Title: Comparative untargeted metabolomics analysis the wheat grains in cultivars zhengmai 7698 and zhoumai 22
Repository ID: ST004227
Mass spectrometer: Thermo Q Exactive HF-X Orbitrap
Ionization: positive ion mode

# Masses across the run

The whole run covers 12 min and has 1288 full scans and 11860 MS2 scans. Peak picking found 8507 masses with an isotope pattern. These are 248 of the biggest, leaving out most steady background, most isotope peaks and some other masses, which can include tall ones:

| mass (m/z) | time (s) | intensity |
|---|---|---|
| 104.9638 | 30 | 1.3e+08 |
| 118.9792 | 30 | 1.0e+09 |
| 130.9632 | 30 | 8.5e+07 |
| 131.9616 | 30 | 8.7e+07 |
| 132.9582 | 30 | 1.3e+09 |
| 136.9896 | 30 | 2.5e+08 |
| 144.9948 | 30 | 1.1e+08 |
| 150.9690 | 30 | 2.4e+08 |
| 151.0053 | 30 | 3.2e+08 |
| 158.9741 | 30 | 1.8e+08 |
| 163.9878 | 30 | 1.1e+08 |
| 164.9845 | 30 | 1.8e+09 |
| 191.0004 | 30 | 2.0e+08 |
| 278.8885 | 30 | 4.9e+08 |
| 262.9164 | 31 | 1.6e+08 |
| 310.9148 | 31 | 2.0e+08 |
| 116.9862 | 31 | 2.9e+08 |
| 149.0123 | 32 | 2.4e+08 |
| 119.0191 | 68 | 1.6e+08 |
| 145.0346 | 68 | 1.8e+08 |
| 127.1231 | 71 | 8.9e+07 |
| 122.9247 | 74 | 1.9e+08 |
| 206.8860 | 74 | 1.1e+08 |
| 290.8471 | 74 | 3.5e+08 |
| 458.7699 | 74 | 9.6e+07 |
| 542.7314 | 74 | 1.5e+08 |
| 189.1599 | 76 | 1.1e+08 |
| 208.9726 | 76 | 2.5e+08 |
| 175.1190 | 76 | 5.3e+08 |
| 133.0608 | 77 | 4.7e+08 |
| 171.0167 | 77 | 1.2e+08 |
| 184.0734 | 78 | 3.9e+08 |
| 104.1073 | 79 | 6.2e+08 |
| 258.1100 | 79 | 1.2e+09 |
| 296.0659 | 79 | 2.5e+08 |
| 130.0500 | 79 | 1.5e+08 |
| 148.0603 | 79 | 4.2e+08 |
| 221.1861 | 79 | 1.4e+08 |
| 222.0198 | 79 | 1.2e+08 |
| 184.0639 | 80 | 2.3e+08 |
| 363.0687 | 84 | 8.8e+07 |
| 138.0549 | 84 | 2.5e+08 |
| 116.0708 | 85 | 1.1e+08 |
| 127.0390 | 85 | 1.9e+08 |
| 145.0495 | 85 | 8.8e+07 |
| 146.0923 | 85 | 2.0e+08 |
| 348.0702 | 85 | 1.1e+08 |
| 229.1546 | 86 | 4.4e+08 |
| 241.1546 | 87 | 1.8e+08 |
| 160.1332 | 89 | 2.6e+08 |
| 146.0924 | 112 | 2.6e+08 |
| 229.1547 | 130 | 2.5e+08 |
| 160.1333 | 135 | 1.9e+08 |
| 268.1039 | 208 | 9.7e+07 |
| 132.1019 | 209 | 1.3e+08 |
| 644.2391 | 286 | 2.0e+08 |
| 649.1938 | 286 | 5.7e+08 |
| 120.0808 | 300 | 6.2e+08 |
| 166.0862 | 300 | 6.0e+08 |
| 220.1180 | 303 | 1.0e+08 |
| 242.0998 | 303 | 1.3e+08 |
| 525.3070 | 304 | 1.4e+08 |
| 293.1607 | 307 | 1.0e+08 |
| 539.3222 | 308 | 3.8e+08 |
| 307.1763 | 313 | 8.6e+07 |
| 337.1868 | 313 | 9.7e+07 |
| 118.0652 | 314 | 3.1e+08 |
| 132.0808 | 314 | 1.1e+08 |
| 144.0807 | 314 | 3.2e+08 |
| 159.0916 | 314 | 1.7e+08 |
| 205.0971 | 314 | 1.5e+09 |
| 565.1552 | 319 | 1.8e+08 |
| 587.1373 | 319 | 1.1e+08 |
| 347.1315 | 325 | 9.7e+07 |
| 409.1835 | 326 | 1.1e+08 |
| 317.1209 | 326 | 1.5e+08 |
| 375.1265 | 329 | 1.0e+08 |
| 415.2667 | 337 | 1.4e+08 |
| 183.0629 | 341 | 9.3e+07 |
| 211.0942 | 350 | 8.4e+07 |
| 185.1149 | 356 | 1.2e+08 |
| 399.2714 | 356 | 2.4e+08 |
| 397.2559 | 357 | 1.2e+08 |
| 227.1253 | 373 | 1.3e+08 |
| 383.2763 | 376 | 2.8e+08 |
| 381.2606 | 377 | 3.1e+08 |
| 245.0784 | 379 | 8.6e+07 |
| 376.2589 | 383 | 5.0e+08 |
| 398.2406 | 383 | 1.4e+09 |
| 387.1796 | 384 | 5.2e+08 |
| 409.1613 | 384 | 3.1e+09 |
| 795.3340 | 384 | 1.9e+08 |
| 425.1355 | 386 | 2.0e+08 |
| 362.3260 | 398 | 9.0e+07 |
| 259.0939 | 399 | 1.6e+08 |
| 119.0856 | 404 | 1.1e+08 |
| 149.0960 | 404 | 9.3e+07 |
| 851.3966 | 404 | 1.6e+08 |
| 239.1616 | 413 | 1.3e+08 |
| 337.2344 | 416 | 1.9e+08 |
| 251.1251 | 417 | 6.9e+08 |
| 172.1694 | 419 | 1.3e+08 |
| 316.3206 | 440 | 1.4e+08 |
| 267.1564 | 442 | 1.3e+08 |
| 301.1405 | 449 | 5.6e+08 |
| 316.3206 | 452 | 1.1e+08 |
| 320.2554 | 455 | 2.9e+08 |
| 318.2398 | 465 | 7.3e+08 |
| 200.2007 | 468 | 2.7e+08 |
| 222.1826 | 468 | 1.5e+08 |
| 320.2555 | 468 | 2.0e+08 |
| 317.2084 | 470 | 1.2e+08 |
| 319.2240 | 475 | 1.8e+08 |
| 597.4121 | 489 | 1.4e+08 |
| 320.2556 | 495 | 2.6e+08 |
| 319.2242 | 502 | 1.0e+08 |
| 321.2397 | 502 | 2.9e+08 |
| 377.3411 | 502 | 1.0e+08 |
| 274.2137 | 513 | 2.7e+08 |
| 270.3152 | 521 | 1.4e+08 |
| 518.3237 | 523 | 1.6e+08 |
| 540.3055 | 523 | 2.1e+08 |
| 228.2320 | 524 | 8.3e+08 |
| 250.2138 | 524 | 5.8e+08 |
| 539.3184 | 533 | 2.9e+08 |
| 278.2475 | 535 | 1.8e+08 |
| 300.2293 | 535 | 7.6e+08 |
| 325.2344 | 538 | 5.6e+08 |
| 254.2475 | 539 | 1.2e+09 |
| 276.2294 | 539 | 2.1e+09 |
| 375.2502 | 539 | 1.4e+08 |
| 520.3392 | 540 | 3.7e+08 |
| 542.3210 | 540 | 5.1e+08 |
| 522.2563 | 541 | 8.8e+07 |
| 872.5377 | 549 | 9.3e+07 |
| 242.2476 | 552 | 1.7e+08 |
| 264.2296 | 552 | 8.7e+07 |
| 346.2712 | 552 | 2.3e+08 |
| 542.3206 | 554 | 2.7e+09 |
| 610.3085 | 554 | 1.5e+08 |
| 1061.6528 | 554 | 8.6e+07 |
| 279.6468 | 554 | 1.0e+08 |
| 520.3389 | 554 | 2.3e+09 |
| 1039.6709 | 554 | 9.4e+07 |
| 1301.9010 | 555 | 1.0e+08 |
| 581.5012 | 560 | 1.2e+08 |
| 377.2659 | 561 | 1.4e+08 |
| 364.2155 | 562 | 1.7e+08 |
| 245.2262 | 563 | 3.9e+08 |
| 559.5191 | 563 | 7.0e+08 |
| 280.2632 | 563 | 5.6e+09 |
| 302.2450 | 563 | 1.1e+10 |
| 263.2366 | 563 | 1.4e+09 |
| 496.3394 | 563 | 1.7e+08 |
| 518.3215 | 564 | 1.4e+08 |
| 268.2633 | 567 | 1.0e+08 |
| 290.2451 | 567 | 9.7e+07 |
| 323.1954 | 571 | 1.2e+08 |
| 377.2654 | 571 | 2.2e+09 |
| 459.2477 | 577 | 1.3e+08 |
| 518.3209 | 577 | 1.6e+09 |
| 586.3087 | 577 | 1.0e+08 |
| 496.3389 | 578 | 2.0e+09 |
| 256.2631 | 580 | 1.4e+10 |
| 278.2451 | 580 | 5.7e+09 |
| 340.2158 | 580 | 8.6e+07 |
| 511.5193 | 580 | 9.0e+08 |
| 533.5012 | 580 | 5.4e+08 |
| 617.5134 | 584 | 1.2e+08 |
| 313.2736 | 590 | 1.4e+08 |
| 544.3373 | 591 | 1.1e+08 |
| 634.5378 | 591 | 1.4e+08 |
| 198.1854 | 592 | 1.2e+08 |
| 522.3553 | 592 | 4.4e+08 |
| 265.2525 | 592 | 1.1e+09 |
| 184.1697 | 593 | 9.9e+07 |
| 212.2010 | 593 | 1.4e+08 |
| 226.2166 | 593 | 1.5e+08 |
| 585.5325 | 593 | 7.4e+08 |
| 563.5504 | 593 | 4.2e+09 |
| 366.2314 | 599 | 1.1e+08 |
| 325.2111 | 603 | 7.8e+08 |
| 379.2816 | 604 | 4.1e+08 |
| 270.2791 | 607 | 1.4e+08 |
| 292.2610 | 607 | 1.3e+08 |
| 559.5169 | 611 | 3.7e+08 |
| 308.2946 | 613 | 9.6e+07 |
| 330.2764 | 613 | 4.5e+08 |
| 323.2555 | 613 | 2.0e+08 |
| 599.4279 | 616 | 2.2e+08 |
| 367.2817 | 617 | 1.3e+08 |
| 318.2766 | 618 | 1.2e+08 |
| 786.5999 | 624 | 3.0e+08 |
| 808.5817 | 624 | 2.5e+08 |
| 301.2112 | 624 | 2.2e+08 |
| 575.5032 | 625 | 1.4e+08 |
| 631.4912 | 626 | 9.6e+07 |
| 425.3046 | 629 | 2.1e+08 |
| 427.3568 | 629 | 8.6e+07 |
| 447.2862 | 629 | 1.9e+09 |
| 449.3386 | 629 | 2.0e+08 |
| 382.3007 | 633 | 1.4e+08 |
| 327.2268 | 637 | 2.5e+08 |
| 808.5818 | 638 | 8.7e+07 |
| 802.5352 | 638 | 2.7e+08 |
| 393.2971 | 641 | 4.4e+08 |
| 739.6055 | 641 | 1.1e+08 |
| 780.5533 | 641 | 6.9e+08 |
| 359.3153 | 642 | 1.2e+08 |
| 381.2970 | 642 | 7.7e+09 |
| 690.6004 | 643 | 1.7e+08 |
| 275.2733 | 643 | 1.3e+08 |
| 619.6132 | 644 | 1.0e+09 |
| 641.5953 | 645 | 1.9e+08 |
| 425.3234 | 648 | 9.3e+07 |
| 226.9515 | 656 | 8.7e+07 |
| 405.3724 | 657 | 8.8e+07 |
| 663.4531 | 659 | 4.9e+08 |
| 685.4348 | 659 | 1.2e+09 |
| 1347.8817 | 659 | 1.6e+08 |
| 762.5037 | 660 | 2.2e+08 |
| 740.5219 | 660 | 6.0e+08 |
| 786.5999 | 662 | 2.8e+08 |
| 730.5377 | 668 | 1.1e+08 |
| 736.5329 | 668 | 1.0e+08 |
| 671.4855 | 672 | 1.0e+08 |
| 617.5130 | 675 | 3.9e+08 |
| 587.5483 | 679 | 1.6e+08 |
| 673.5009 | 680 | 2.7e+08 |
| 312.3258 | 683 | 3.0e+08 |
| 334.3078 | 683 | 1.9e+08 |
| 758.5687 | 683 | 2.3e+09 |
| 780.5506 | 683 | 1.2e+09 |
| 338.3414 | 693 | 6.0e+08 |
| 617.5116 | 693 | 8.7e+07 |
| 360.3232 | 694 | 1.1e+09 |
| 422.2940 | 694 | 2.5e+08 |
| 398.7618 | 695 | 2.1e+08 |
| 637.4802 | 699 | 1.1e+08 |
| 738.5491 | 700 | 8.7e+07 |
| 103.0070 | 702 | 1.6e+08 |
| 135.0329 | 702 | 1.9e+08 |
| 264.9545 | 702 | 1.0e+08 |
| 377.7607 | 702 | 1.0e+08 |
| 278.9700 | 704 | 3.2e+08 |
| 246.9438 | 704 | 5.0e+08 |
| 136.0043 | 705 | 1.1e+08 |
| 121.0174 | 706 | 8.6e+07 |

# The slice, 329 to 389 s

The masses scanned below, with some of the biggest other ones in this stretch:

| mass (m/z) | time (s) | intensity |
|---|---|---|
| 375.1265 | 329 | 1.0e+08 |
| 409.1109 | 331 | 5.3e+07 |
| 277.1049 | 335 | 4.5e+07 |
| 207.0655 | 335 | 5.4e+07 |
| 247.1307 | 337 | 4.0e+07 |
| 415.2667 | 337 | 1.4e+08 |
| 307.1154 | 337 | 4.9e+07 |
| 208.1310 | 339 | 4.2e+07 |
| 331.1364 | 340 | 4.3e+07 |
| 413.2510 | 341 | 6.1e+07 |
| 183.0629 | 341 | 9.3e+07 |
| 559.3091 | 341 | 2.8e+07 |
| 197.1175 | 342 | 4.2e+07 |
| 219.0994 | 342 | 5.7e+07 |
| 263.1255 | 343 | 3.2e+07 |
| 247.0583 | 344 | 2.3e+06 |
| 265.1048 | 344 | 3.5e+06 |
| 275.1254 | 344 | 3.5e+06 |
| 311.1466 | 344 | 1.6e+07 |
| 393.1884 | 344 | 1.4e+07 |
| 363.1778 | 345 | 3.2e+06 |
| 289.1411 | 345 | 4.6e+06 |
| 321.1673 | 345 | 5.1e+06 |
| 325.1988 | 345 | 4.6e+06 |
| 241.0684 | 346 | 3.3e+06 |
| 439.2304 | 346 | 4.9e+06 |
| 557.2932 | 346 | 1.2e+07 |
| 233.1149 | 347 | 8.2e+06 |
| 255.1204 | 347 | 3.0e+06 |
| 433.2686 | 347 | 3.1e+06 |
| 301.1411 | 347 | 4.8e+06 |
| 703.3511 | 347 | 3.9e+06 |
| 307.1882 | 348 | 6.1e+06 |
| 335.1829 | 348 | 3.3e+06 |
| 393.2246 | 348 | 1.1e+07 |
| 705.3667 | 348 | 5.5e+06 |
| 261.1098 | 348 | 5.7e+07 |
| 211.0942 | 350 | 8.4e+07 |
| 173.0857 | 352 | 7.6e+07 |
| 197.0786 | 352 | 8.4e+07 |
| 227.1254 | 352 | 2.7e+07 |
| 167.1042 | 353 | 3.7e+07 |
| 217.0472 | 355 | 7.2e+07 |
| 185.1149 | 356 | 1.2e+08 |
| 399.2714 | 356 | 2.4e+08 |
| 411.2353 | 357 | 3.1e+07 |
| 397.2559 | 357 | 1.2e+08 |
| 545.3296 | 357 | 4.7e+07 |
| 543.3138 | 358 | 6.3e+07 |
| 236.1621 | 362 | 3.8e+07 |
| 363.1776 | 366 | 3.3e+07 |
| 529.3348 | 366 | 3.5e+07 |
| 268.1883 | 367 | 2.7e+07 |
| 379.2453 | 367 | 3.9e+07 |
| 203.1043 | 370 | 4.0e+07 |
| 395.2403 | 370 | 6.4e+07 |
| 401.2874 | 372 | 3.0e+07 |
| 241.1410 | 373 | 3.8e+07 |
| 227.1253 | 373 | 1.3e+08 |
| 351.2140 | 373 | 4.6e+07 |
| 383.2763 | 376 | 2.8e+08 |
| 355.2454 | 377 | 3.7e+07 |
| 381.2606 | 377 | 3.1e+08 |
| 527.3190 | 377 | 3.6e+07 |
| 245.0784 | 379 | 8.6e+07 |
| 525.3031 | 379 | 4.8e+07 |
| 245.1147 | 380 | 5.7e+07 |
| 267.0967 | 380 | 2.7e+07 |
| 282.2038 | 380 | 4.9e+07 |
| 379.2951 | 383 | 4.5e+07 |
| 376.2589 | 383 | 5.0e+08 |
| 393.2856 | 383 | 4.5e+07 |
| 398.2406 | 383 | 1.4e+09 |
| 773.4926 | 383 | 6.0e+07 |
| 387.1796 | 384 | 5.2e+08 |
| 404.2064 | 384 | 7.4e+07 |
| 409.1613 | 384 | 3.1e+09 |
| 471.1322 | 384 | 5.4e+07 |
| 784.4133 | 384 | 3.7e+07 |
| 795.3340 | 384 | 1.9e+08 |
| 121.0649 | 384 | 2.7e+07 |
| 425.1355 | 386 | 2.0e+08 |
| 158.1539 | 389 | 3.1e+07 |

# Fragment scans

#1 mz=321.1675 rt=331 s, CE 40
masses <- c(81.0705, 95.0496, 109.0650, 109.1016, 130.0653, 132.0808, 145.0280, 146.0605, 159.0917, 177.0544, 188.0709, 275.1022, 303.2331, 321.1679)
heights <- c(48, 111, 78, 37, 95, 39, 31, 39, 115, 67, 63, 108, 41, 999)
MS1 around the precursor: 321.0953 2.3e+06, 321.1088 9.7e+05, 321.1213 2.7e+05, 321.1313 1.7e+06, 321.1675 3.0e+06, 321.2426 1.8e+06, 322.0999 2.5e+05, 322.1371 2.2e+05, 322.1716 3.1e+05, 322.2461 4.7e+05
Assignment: Likely formula C16H26O5 ([M+Na]+, ion C16H26NaO5+). This scan alone may not settle the call. Estimated probability 0.88. The spectrum may be mixed.
Peaks: 321.1679: C16H26NaO5+ (precursor); 145.0280: C9H5O2+; 109.1016: C8H13+; 109.0650: C7H9O+; 95.0496: C6H7O+; 81.0705: C6H9+

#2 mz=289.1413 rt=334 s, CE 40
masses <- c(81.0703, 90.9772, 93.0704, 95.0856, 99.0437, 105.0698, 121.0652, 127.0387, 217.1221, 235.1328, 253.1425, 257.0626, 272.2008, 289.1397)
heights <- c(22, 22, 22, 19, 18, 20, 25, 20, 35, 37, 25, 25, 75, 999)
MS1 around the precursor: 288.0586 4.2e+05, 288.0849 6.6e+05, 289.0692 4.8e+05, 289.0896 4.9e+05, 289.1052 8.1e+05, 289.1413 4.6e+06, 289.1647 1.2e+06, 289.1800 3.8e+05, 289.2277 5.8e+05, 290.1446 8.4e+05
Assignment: By mass alone: 121.0652 C8H9O+, 105.0698 C8H9+, 95.0856 C7H11+, 93.0704 C7H9+, 81.0703 C6H9+.

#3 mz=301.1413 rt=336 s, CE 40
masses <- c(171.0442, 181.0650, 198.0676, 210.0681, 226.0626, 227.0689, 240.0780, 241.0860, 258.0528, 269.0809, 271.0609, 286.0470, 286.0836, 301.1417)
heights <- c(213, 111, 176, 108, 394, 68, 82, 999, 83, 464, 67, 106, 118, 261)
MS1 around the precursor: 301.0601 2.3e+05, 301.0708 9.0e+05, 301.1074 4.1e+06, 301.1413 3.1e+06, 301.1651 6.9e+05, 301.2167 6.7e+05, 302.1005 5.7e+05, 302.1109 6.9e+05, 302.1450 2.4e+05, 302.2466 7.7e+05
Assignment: Ion formula probably C16H22NaO4+. Possibly formed in the source. Some main peaks are unassigned, so the spectrum may be mixed. The spectrum may be mixed.

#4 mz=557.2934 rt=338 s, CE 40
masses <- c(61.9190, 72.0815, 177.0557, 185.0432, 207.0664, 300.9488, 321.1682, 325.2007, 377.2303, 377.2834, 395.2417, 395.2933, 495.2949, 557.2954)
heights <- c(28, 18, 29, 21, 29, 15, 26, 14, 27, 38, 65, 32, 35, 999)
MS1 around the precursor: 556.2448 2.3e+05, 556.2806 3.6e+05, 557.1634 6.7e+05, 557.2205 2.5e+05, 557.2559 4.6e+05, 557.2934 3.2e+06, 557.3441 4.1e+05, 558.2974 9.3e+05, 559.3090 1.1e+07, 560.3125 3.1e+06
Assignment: Losses from the precursor: C6H10O5 to 395.2417, C6H12O6 to 377.2303. By mass alone: 72.0815 C4H10N+.

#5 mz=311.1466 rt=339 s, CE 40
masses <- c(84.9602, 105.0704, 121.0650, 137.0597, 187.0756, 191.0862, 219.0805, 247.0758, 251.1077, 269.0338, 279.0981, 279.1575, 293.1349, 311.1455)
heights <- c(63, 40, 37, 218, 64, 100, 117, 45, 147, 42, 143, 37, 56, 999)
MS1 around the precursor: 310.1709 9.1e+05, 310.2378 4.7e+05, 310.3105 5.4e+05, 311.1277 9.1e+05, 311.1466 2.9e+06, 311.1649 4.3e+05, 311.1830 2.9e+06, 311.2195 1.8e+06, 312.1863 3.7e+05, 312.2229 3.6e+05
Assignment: Ion formula probably C14H24NaO6+. This scan alone may not settle the call. The spectrum may be mixed.

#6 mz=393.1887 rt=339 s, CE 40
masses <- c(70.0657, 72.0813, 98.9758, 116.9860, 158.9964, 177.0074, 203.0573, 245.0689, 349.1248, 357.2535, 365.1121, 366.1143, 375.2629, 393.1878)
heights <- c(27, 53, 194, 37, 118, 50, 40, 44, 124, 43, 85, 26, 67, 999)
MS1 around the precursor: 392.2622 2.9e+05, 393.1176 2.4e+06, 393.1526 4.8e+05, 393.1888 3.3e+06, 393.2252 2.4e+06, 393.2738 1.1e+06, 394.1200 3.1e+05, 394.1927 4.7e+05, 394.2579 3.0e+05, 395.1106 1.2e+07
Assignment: By mass alone: 72.0813 C4H10N+, 70.0657 C4H8N+. The spectrum may be mixed.

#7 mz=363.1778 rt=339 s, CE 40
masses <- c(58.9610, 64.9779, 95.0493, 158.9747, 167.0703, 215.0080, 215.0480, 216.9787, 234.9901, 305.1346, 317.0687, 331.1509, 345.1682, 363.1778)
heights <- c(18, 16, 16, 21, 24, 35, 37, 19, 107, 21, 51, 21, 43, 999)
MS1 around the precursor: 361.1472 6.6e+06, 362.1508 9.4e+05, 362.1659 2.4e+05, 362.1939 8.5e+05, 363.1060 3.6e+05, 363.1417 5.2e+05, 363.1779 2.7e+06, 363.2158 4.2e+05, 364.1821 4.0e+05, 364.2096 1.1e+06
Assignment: Ion formula probably C18H28NaO6+.

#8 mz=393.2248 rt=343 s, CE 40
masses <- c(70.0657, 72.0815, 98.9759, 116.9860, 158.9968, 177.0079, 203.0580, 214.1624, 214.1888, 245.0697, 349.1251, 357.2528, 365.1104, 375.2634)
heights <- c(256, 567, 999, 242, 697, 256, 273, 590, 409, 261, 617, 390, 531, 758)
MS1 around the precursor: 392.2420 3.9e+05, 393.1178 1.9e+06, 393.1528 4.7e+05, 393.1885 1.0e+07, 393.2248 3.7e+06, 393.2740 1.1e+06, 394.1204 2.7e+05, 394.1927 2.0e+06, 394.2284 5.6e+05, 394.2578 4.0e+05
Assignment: By mass alone: 72.0815 C4H10N+, 70.0657 C4H8N+. Often a marker: 70.0657 (proline immonium); isomers are possible. The spectrum may be mixed.

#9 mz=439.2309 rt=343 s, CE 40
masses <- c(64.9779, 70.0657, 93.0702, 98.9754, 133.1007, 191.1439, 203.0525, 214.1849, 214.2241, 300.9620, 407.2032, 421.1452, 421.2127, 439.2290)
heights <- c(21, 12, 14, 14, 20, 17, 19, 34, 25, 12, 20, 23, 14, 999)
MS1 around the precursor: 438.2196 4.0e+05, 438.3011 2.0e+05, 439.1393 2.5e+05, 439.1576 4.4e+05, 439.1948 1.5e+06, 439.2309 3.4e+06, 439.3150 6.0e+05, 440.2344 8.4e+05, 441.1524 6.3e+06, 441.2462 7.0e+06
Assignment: By mass alone: 93.0702 C7H9+, 70.0657 C4H8N+. Often a marker: 70.0657 (proline immonium); isomers are possible.

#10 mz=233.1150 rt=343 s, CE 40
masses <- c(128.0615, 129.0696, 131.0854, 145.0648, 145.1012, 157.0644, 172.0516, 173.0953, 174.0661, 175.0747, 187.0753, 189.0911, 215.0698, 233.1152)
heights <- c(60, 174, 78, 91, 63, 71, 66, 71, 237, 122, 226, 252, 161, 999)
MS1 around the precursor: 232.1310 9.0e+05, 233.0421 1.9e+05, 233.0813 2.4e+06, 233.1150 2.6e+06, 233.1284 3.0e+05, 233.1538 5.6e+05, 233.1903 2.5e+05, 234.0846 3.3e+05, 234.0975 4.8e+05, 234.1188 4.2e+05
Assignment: Likely formula C12H18O3 ([M+Na]+, ion C12H18NaO3+). The spectrum may be mixed.

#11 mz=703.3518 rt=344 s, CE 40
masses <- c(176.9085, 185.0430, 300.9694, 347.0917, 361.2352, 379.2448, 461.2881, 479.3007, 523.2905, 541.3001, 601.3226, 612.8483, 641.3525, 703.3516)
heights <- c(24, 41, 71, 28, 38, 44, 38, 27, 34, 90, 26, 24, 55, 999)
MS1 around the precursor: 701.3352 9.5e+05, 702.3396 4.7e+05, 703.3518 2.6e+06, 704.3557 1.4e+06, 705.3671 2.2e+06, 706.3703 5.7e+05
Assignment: Formula candidates: C32H56NaO15+ 0.40. Losses from the precursor: C6H10O5 to 541.3001, C6H12O6 to 523.2905.

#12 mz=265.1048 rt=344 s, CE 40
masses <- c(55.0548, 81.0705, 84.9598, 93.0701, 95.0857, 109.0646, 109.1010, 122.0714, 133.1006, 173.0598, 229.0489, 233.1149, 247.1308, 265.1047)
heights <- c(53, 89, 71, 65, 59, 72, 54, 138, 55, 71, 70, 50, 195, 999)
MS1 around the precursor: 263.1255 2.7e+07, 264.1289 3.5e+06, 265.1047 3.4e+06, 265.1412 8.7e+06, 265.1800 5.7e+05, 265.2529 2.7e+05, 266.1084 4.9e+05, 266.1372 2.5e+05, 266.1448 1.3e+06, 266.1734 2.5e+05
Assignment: Composition C12H18NaO5+; not identified further. This ion alone may not settle the call. Estimated probability 0.98. The spectrum may be mixed.
Peaks: 265.1047: C12H18NaO5+ (precursor); 173.0598: C11H9O2+; 133.1006: C10H13+; 109.1010: C8H13+; 109.0646: C7H9O+; 95.0857: C7H11+; 93.0701: C7H9+; 81.0705: C6H9+; 55.0548: C4H7+

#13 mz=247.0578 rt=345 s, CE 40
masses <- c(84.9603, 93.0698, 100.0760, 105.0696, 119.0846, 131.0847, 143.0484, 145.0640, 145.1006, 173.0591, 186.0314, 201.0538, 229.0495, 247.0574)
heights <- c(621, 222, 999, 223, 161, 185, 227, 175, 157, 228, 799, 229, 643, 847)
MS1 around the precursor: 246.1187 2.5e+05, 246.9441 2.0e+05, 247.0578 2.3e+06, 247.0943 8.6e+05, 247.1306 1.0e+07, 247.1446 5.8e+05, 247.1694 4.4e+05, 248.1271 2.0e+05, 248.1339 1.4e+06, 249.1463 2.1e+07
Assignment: Composition C11H12NaO5+; not identified further. This ion alone may not settle the call. The spectrum may be mixed.

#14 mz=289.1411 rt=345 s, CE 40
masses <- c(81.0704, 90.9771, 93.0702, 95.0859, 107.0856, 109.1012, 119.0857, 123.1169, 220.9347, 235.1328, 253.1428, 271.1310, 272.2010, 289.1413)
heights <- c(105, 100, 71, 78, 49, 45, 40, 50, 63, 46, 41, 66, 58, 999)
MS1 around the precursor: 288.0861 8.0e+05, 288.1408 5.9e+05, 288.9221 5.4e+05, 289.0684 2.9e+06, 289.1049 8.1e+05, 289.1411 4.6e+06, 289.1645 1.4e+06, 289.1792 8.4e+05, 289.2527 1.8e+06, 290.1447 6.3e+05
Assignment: Likely formula C15H22O4 ([M+Na]+, ion C15H22NaO4+). Estimated probability 0.99.
Peaks: 289.1413: C15H22NaO4+ (precursor); 271.1310: C15H20NaO3+ loss of H2O; 235.1328: C14H19O3+ loss of CH3NaO; 123.1169: C9H15+; 119.0857: C9H11+; 109.1012: C8H13+; 107.0856: C8H11+; 95.0859: C7H11+; 93.0702: C7H9+; 81.0704: C6H9+

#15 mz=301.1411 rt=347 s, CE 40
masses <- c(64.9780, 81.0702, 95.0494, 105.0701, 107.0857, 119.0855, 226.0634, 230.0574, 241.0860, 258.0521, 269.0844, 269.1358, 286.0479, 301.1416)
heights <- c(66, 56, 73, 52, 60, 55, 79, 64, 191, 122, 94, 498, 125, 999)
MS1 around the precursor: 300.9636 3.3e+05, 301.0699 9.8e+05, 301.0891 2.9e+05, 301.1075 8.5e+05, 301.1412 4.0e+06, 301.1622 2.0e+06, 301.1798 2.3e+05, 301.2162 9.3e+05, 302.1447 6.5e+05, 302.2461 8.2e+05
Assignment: Ion formula probably C16H22NaO4+. This scan alone may not settle the call. The spectrum may be mixed.

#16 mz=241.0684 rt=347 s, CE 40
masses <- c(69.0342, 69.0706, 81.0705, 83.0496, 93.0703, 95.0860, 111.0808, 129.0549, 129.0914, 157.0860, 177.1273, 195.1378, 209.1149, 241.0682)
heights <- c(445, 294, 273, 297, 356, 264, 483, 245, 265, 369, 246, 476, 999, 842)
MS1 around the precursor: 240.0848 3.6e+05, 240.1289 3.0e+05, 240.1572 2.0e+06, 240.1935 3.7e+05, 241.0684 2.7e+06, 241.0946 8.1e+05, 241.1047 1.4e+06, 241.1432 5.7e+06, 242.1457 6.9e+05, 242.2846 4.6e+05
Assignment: Likely formula C9H14O6 ([M+Na]+, ion C9H14NaO6+). This scan alone may not settle the call. Estimated probability 0.74. The spectrum may be mixed.
Peaks: 241.0682: C9H14NaO6+ (precursor); 157.0860: C8H13O3+ loss of CHNaO3; 129.0914: C7H13O2+; 129.0549: C6H9O3+; 111.0808: C7H11O+; 95.0860: C7H11+; 93.0703: C7H9+; 83.0496: C5H7O+; 81.0705: C6H9+; 69.0706: C5H9+; 69.0342: C4H5O+

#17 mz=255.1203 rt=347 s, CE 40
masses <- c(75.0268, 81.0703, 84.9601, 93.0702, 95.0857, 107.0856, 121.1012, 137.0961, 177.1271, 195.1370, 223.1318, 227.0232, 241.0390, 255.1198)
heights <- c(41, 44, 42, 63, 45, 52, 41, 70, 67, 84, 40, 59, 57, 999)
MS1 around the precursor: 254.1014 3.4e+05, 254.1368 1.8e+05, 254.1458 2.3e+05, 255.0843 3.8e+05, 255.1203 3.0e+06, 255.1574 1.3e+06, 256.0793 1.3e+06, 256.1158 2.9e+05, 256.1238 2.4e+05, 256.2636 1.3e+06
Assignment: Composition C11H20NaO5+; not identified further. This ion alone may not settle the call. Estimated probability 0.90.
Peaks: 255.1198: C11H20NaO5+ (precursor); 137.0961: C9H13O+; 121.1012: C9H13+; 107.0856: C8H11+; 95.0857: C7H11+; 93.0702: C7H9+; 81.0703: C6H9+

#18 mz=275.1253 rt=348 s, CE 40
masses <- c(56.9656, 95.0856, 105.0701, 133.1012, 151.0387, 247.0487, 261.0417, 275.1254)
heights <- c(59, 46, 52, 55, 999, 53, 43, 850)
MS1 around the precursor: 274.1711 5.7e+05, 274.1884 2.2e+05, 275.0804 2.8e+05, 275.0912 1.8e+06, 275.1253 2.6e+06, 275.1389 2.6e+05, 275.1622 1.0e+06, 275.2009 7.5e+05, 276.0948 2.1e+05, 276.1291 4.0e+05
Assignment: Composition C14H20NaO4+; not identified further. This ion alone may not settle the call. Estimated probability 0.93.
Peaks: 275.1254: C14H20NaO4+ (precursor); 151.0387: C8H7O3+; 133.1012: C10H13+; 105.0701: C8H9+; 95.0856: C7H11+

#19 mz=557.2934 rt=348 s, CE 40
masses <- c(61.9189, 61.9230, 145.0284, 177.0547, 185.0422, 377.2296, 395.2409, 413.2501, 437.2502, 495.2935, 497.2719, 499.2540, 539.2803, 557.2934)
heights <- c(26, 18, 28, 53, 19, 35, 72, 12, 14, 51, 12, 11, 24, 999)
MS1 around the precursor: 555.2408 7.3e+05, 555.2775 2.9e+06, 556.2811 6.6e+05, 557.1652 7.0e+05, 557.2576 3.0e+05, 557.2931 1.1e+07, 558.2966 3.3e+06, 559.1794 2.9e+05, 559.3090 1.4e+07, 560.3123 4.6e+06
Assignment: Likely formula C26H46O11 ([M+Na]+, ion C26H46NaO11+). Estimated probability 0.92.
Peaks: 557.2934: C26H46NaO11+ (precursor); 497.2719: C24H42NaO9+ loss of C2H4O2; 495.2935: C25H44NaO8+ loss of CH2O3; 437.2502: C22H38NaO7+; 413.2501: C20H38NaO7+; 395.2409: C20H36NaO6+; 377.2296: C20H34NaO5+; 185.0422: C6H10NaO5+; 177.0547: C10H9O3+; 145.0284: C9H5O2+

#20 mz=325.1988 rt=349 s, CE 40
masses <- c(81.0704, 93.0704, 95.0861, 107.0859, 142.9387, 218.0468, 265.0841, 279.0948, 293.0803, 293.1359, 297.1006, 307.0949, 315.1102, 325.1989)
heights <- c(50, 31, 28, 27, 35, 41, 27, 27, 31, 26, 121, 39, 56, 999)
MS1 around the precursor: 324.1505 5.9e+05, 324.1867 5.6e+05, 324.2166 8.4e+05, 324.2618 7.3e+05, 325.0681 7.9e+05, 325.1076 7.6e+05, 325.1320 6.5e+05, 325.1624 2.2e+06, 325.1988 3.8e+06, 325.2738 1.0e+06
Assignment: By mass alone: 107.0859 C8H11+, 95.0861 C7H11+, 93.0704 C7H9+, 81.0704 C6H9+. The spectrum may be mixed.

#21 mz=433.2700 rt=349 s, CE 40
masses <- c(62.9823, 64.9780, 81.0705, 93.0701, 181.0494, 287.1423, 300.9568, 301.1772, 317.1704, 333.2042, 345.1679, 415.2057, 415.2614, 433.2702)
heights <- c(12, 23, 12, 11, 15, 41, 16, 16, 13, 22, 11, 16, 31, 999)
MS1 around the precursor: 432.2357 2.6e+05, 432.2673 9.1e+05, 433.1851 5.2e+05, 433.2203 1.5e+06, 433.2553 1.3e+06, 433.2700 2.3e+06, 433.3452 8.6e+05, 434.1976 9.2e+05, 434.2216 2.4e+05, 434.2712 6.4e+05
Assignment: Losses from the precursor: H2O to 415.2614. By mass alone: 93.0701 C7H9+, 81.0705 C6H9+. The spectrum may be mixed.

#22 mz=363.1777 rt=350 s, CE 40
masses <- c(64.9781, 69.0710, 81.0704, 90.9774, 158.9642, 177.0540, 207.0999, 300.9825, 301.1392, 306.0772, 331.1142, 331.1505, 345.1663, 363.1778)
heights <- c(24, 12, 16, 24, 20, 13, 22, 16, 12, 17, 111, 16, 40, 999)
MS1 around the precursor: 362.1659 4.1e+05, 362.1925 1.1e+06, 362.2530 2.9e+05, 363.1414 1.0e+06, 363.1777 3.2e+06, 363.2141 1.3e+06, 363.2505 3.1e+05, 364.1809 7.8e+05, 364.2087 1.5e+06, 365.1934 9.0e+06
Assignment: Ion formula probably C18H28NaO6+. This scan alone may not settle the call.

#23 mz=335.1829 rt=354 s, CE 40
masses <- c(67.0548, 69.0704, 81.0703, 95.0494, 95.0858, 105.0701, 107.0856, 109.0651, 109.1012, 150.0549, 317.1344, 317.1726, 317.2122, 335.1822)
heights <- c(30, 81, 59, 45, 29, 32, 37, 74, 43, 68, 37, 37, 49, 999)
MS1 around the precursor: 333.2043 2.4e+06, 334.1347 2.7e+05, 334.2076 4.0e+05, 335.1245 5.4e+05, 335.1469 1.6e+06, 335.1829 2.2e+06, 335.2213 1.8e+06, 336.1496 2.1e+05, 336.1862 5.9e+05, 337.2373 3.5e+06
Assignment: Losses from the precursor: H2O to 317.1726. By mass alone: 109.1012 C8H13+, 109.0651 C7H9O+, 107.0856 C8H11+, 105.0701 C8H9+, 95.0858 C7H11+, 95.0494 C6H7O+, 81.0703 C6H9+, 69.0704 C5H9+, 67.0548 C5H7+. The spectrum may be mixed.

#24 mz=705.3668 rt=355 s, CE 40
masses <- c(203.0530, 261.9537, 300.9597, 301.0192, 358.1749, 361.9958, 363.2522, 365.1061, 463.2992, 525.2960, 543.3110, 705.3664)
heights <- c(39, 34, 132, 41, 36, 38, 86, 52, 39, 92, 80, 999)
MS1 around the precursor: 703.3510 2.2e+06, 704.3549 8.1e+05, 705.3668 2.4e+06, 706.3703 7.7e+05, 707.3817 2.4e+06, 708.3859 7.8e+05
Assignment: Ion formula probably C32H58NaO15+. Estimated probability 0.61.
Peaks: 705.3664: C32H58NaO15+ (precursor); 365.1061: C12H22NaO11+; 301.0192: C11H9O10+; 203.0530: C6H12NaO6+

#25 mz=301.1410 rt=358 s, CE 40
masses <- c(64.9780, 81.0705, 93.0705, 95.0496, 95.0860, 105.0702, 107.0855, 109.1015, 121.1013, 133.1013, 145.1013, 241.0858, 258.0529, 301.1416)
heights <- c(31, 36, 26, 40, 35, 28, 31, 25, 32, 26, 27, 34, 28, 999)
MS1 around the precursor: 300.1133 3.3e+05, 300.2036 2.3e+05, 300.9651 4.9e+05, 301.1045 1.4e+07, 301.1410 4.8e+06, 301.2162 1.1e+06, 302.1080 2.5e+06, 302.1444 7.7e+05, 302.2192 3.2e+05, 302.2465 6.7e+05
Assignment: Ion formula probably C16H22NaO4+. Estimated probability 0.83. The spectrum may be mixed.
Peaks: 301.1416: C16H22NaO4+ (precursor); 145.1013: C11H13+; 133.1013: C10H13+; 121.1013: C9H13+; 109.1015: C8H13+; 107.0855: C8H11+; 105.0702: C8H9+; 95.0860: C7H11+; 95.0496: C6H7O+; 93.0705: C7H9+; 81.0705: C6H9+

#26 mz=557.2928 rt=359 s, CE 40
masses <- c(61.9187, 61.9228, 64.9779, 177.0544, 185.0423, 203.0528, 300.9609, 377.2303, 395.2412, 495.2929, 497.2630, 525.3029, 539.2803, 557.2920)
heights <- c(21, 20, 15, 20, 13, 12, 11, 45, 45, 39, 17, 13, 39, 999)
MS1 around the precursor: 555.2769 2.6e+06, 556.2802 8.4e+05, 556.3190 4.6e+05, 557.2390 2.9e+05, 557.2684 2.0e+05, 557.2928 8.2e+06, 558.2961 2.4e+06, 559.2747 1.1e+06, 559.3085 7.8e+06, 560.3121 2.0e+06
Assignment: Likely formula C26H46O11 ([M+Na]+, ion C26H46NaO11+). Estimated probability 0.92.
Peaks: 557.2920: C26H46NaO11+ (precursor); 495.2929: C25H44NaO8+ loss of CH2O3; 395.2412: C20H36NaO6+; 377.2303: C20H34NaO5+; 203.0528: C6H12NaO6+; 185.0423: C6H10NaO5+; 177.0544: C10H9O3+

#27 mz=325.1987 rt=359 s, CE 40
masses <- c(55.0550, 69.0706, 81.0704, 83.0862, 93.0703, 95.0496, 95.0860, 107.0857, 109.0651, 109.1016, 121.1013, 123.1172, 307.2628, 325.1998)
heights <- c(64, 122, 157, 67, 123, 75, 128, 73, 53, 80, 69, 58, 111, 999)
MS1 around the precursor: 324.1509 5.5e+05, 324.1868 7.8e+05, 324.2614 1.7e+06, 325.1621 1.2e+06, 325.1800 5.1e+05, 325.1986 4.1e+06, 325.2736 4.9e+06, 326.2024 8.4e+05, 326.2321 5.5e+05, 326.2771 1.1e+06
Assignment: Ion formula probably C16H30NaO5+. This spectrum alone may not be enough to confirm it. Estimated probability 0.76. The spectrum may be mixed.
Peaks: 325.1998: C16H30NaO5+ (precursor); 123.1172: C9H15+; 121.1013: C9H13+; 109.1016: C8H13+; 109.0651: C7H9O+; 107.0857: C8H11+; 95.0860: C7H11+; 95.0496: C6H7O+; 93.0703: C7H9+; 83.0862: C6H11+; 81.0704: C6H9+; 69.0706: C5H9+; 55.0550: C4H7+

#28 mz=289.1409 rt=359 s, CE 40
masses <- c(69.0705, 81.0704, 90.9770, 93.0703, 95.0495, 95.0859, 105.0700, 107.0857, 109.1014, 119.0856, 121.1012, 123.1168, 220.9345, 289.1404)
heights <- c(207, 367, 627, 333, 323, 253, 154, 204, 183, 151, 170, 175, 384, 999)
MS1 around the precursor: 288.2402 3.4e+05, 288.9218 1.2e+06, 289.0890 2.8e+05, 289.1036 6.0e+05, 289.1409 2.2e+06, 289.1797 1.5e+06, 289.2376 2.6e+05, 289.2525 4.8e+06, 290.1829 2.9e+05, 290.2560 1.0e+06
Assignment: Likely formula C15H22O4 ([M+Na]+, ion C15H22NaO4+). Estimated probability 0.98. The spectrum may be mixed.
Peaks: 289.1404: C15H22NaO4+ (precursor); 123.1168: C9H15+; 121.1012: C9H13+; 119.0856: C9H11+; 109.1014: C8H13+; 107.0857: C8H11+; 105.0700: C8H9+; 95.0859: C7H11+; 95.0495: C6H7O+; 93.0703: C7H9+; 81.0704: C6H9+; 69.0705: C5H9+

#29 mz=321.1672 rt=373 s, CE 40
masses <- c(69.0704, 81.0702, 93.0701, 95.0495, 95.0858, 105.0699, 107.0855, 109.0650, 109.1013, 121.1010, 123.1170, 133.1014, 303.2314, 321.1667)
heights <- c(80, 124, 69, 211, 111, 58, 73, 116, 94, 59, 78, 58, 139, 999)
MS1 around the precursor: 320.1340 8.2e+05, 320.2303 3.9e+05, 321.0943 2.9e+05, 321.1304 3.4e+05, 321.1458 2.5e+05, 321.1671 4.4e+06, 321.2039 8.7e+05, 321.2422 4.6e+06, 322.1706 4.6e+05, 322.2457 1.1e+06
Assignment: Likely formula C16H26O5 ([M+Na]+, ion C16H26NaO5+). Estimated probability 0.94.
Peaks: 321.1667: C16H26NaO5+ (precursor); 133.1014: C10H13+; 123.1170: C9H15+; 121.1010: C9H13+; 109.1013: C8H13+; 109.0650: C7H9O+; 107.0855: C8H11+; 105.0699: C8H9+; 95.0858: C7H11+; 95.0495: C6H7O+; 93.0701: C7H9+; 81.0702: C6H9+; 69.0704: C5H9+

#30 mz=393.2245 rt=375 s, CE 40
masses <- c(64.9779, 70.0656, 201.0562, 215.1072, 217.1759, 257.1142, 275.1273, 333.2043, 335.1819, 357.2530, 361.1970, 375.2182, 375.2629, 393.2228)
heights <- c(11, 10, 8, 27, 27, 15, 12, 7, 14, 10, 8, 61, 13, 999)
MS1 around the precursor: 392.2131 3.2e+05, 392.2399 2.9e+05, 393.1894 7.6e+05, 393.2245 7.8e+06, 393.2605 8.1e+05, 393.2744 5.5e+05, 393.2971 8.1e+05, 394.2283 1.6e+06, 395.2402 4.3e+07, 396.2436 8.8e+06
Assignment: Losses from the precursor: C2H4O2 to 333.2043. By mass alone: 70.0656 C4H8N+. Often a marker: 70.0656 (proline immonium); isomers are possible.

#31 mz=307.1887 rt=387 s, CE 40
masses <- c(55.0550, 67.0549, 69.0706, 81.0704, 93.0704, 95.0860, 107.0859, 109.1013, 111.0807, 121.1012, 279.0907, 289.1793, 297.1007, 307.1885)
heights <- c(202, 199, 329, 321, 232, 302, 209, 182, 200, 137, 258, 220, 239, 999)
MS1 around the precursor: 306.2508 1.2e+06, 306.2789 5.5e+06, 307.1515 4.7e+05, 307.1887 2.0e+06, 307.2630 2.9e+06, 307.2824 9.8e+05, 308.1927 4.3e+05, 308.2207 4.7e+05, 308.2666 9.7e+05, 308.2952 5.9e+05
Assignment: Losses from the precursor: H2O to 289.1793. By mass alone: 121.1012 C9H13+, 111.0807 C7H11O+, 109.1013 C8H13+, 107.0859 C8H11+, 95.0860 C7H11+, 93.0704 C7H9+, 81.0704 C6H9+, 69.0706 C5H9+, 67.0549 C5H7+, 55.0550 C4H7+. The spectrum may be mixed.

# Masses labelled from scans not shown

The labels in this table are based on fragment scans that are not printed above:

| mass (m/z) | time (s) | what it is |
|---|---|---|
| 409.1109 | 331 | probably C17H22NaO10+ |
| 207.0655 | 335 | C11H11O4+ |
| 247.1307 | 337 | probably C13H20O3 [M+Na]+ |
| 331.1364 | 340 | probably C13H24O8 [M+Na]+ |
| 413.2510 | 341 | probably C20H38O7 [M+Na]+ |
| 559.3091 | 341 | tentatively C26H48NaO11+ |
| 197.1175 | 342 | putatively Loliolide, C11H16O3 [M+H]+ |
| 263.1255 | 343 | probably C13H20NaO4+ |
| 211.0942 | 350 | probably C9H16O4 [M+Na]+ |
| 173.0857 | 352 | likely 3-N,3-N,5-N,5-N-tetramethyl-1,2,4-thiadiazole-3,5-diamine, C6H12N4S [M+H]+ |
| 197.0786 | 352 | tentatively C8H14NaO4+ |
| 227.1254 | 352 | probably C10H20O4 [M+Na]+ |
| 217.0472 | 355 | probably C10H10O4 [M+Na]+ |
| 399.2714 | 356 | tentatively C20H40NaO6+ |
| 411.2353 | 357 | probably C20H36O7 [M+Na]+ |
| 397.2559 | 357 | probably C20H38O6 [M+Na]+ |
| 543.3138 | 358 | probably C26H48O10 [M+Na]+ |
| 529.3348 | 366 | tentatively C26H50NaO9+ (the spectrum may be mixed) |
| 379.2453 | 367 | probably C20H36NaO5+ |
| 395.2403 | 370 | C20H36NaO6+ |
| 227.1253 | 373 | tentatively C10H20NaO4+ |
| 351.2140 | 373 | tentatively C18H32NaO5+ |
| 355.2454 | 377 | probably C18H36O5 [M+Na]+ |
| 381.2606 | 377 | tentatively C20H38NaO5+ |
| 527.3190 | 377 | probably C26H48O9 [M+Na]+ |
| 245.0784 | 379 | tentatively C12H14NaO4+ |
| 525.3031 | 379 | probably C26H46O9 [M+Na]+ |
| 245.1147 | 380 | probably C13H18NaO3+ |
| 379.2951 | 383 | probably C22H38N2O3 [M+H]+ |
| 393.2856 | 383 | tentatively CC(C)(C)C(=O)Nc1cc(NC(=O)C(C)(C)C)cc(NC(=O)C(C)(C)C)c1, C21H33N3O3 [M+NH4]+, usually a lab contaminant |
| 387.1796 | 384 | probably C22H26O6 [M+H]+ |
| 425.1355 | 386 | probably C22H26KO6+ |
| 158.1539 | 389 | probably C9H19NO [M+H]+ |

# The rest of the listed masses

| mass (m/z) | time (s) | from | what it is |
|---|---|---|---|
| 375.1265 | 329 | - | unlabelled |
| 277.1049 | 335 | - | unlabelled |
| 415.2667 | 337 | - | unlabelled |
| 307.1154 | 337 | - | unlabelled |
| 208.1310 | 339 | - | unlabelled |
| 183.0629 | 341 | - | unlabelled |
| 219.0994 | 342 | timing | probably [M+Na]+ of the molecule that gives 197.1175 (putatively Loliolide) |
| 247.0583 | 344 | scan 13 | probably C11H12NaO5+ (the spectrum may be mixed) |
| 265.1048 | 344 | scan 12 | probably C12H18NaO5+ (the spectrum may be mixed) |
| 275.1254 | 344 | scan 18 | probably C14H20NaO4+ |
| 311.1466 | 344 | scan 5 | tentatively C14H24NaO6+ (the spectrum may be mixed) |
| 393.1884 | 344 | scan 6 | unlabelled |
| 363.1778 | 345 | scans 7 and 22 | tentatively C18H28NaO6+ |
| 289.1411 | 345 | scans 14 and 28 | probably C15H22O4 [M+Na]+ |
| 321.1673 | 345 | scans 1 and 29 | probably C16H26O5 [M+Na]+ (the spectrum may be mixed) |
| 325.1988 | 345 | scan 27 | tentatively C16H30NaO5+ (the spectrum may be mixed) |
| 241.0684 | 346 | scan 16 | probably C9H14O6 [M+Na]+ (the spectrum may be mixed) |
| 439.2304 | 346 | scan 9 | unlabelled |
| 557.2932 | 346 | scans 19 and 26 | probably C26H46O11 [M+Na]+ |
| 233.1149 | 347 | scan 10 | probably C12H18O3 [M+Na]+ (the spectrum may be mixed) |
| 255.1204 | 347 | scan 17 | probably C11H20NaO5+ |
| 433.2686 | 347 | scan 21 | unlabelled |
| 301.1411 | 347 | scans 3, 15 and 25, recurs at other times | tentatively C16H22NaO4+ (the spectrum may be mixed) (perhaps background, or a peak's tail) |
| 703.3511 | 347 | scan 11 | unlabelled |
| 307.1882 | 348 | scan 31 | unlabelled |
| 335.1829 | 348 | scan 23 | unlabelled |
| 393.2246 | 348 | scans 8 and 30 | unlabelled |
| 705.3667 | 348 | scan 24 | tentatively C32H58NaO15+ |
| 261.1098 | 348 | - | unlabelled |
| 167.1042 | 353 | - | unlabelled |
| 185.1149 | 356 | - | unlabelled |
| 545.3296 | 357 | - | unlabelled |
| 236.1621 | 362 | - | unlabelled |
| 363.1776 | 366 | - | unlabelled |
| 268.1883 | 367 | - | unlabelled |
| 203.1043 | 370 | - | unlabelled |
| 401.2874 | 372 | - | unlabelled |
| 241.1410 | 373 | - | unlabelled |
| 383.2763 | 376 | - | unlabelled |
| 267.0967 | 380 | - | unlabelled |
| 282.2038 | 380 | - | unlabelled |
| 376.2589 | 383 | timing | probably [M+H]+ of the molecule that gives 393.2856 (C21H33N3O3), usually a lab contaminant |
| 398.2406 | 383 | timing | probably [M+Na]+ of the molecule that gives 393.2856 (C21H33N3O3), usually a lab contaminant |
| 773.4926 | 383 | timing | probably [2M+Na]+ of the molecule that gives 393.2856 (C21H33N3O3), usually a lab contaminant |
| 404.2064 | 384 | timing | probably [M+NH4]+ of the molecule that gives 387.1796 (C22H26O6) |
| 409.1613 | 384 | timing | probably [M+Na]+ of the molecule that gives 387.1796 (C22H26O6) |
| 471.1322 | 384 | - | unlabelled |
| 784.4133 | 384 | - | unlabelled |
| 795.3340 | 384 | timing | probably [2M+Na]+ of the molecule that gives 387.1796 (C22H26O6) |
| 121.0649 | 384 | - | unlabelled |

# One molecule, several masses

- At 342 s, 2 masses probably come from one molecule, putatively Loliolide (C11H16O3): 197.1175 [M+H]+ and 219.0994 [M+Na]+.
- At 383 s, 4 masses probably come from one molecule, tentatively CC(C)(C)C(=O)Nc1cc(NC(=O)C(C)(C)C)cc(NC(=O)C(C)(C)C)c1 (C21H33N3O3), usually a lab contaminant: 393.2856 [M+NH4]+, 376.2589 [M+H]+, 398.2406 [M+Na]+ and 773.4926 [2M+Na]+.
- At 384 s, 4 masses probably come from one molecule, C22H26O6: 387.1796 [M+H]+, 409.1613 [M+Na]+, 404.2064 [M+NH4]+ and 795.3340 [2M+Na]+.